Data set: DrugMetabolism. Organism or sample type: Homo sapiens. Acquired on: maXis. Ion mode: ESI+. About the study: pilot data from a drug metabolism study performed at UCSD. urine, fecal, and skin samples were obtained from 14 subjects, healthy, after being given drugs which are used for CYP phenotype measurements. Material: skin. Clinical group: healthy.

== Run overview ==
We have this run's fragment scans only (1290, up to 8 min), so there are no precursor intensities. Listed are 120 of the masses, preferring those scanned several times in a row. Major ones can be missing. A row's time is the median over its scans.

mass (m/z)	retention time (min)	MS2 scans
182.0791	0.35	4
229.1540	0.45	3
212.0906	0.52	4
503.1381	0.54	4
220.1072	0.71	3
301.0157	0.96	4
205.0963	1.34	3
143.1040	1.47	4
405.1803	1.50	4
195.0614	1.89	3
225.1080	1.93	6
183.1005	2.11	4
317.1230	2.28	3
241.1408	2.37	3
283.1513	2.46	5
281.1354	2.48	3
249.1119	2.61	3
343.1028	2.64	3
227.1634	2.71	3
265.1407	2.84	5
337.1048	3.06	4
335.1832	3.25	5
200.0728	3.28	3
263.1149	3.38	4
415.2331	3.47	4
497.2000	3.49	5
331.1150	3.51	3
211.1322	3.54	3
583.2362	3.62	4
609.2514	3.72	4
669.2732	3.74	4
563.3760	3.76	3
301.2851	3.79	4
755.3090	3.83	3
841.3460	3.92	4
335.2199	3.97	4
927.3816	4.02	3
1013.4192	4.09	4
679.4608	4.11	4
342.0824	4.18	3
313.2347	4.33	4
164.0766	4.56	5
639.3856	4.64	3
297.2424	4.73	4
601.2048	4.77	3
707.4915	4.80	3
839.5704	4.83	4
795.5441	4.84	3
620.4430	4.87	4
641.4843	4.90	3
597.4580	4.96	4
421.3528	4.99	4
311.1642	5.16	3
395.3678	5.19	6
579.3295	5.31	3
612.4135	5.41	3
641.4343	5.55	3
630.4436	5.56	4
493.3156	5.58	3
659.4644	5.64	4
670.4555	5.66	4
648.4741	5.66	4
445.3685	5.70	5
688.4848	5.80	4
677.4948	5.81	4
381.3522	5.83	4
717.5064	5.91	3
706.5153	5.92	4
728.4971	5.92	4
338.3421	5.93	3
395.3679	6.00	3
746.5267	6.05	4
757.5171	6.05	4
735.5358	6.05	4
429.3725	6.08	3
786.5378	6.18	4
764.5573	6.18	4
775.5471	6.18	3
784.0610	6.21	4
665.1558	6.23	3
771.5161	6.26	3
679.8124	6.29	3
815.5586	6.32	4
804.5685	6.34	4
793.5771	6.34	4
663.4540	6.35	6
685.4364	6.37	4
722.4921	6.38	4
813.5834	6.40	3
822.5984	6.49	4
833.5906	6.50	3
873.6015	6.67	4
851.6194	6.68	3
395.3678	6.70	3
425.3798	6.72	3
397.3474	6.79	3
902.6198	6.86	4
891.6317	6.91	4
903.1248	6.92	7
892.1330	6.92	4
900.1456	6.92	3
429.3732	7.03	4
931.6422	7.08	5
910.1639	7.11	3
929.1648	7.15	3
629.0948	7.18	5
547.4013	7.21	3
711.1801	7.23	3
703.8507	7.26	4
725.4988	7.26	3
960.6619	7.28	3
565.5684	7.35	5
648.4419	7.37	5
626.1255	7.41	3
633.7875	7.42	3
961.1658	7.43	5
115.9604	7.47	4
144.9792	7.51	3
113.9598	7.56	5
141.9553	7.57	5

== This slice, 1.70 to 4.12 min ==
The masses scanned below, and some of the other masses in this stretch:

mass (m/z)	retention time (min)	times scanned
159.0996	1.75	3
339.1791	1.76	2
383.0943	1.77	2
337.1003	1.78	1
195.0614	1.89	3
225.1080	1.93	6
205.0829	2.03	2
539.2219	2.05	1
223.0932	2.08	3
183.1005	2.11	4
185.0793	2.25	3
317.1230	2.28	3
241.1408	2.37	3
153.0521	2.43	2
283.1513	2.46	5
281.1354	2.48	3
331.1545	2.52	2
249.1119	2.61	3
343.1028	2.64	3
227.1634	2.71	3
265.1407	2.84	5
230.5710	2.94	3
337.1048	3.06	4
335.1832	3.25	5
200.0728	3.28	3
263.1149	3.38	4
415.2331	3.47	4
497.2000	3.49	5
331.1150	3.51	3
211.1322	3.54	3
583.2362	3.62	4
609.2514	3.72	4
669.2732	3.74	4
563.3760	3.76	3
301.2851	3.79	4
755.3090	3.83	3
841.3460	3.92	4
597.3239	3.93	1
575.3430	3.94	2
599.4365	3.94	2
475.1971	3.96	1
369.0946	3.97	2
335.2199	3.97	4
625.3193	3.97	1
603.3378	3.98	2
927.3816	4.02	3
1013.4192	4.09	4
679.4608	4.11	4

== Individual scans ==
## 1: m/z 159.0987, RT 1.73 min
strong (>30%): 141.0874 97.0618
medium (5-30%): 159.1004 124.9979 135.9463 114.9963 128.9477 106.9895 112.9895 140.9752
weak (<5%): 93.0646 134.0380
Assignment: Tentative composition C6H16NaO3+. Another ion of the same compound would help confirm this.
Peaks:
  159.1004: precursor
  141.0874: C6H14NaO2+ (H2O lost)
  97.0618: C4H10NaO+ (C2H6O2 lost)

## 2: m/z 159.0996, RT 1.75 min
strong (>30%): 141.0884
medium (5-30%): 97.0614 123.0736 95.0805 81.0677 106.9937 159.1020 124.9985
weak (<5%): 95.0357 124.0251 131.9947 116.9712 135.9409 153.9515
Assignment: The ion is C8H15O3+. A better scan would help confirm this.

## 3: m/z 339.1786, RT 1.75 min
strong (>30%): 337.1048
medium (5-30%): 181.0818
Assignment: Tentative composition C16H28NaO6+. Some main peaks are unassigned, so the spectrum may be mixed.

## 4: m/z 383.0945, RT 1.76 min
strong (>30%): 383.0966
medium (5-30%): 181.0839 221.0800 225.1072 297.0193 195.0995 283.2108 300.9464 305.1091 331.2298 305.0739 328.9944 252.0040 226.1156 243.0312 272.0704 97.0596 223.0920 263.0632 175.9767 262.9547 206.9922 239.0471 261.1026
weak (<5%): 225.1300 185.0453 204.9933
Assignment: Tentative composition C15H20NaO10+.

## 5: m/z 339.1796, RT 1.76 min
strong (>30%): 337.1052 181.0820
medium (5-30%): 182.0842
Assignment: Tentative composition C16H28NaO6+. Some main peaks are unassigned, so the spectrum may be mixed.

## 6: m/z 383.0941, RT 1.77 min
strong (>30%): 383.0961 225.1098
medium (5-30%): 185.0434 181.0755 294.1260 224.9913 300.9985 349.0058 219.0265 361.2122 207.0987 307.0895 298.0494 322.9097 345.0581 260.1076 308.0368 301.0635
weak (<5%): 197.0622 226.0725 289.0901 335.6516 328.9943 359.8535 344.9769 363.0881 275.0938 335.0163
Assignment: Tentative composition C15H20NaO10+. A better scan would help confirm this.

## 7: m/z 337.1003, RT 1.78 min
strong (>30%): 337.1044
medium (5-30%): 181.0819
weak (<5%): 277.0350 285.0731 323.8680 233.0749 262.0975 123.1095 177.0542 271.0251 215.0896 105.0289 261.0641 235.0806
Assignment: Candidate ion formulas, none certain: C15H17N2O7+, score 0.10. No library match.

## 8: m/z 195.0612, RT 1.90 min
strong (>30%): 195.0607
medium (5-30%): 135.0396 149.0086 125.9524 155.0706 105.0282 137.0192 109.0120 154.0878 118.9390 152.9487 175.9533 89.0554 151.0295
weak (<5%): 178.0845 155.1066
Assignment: Tentative composition C8H12NaO4+. A better scan would help confirm this.

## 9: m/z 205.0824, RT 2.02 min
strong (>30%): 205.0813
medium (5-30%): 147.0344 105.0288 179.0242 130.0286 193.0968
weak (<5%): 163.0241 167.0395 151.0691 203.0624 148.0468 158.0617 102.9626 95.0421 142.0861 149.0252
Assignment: Tentative composition C10H14NaO3+. A better scan would help confirm this.

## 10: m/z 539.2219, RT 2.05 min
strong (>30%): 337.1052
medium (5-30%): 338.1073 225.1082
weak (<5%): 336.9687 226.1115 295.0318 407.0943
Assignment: Tentative composition C28H36NaO9+.
Peaks:
  225.1082: C10H18NaO4+

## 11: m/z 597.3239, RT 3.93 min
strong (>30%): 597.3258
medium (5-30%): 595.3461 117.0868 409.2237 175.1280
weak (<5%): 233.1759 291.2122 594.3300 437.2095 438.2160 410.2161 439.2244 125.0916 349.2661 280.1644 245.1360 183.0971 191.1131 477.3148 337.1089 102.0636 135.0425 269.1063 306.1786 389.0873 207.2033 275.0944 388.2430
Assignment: The ion is C29H50NaO11+. A better scan would help confirm this.

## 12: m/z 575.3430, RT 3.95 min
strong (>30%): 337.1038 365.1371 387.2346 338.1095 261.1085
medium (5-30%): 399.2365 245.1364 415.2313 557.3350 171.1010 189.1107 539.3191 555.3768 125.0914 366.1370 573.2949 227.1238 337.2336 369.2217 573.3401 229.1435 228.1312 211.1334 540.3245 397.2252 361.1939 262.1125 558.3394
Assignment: Tentative composition C29H51O11+. Some main peaks are unassigned, so the spectrum may be mixed.

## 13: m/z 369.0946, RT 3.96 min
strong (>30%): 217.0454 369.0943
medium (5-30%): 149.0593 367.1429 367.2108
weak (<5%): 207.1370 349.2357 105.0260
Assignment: Tentative composition C18H18NaO7+. A better scan would help confirm this.
Peaks:
  369.0943: precursor
  217.0454: C10H10NaO4+ (C8H8O3 lost)
  149.0593: C9H9O2+

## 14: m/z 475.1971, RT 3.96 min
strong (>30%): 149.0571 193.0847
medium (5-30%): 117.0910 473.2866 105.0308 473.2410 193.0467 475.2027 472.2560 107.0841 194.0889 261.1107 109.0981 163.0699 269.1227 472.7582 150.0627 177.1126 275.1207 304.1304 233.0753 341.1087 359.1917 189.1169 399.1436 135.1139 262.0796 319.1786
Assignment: Tentative composition C25H31O9+. A better scan would help confirm this. Some main peaks are unassigned, so the spectrum may be mixed.

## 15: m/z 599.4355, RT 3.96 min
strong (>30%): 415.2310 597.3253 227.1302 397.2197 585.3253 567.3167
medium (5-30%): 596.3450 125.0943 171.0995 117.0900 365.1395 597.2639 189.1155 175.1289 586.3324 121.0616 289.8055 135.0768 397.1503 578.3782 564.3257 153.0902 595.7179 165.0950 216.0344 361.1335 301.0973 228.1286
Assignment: Tentative composition C30H63O11+. A better scan would help confirm this. Some main peaks are unassigned, so the spectrum may be mixed.

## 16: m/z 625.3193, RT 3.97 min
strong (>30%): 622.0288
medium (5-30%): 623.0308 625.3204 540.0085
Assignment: Tentative composition C30H50NaO12+. Another ion of the same compound would help confirm this. Some main peaks are unassigned, so the spectrum may be mixed.

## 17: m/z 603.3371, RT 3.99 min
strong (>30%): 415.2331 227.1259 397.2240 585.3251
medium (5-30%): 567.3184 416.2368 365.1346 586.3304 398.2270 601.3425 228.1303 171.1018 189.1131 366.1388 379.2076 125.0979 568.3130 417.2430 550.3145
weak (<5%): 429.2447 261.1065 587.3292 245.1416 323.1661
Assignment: Tentative composition C30H51O12+.
Peaks:
  585.3251: C30H49O11+ (H2O lost)
  567.3184: C30H47O10+ (2 H2O lost)
  429.2447: C22H37O8+ (C8H14O4 lost)
  415.2331: C21H35O8+ (C9H16O4 lost)
  397.2240: C21H33O7+
  379.2076: C21H31O6+
  227.1259: C12H19O4+
  189.1131: C9H17O4+
  171.1018: C9H15O3+

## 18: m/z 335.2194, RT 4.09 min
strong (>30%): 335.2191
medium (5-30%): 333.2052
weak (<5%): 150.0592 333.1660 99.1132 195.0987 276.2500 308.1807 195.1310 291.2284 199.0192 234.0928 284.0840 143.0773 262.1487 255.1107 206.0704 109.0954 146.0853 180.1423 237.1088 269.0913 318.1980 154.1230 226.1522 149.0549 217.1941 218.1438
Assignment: Tentative composition C18H32NaO4+. A better scan would help confirm this.

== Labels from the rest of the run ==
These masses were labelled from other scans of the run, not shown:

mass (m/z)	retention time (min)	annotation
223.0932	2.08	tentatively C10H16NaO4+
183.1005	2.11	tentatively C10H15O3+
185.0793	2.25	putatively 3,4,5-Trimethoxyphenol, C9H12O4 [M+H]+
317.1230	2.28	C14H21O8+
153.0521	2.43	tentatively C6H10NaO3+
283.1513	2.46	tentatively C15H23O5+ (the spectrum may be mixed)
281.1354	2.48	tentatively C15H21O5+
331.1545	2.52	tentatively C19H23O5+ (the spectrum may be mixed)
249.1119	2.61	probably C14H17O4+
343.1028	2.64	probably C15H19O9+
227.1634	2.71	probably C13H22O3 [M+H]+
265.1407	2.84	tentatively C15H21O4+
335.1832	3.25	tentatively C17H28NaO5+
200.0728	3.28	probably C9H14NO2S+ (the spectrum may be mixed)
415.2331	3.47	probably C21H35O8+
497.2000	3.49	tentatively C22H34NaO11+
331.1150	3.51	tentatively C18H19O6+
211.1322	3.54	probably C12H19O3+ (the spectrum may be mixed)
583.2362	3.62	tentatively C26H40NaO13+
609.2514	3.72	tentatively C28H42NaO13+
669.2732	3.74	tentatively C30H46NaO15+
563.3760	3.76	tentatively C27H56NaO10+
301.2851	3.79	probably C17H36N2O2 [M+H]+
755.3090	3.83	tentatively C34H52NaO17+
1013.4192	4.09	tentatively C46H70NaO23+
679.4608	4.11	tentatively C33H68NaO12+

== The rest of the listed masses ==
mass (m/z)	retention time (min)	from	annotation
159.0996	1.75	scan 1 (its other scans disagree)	tentatively C6H16NaO3+
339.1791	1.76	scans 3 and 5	tentatively C16H28NaO6+ (the spectrum may be mixed)
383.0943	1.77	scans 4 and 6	tentatively C15H20NaO10+
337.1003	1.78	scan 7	unassigned
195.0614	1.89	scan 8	tentatively C8H12NaO4+
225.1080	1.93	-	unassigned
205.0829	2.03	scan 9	tentatively C10H14NaO3+
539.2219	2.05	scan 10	tentatively C28H36NaO9+
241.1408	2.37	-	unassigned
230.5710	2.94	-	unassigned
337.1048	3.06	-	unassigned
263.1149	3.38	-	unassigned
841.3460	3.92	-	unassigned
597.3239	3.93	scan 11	probably C29H50NaO11+
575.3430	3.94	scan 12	tentatively C29H51O11+ (the spectrum may be mixed)
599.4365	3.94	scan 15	tentatively C30H63O11+ (the spectrum may be mixed)
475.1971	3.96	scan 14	tentatively C25H31O9+ (the spectrum may be mixed)
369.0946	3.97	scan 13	tentatively C18H18NaO7+
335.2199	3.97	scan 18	tentatively C18H32NaO4+
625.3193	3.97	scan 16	tentatively C30H50NaO12+ (the spectrum may be mixed)
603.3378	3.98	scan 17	tentatively C30H51O12+
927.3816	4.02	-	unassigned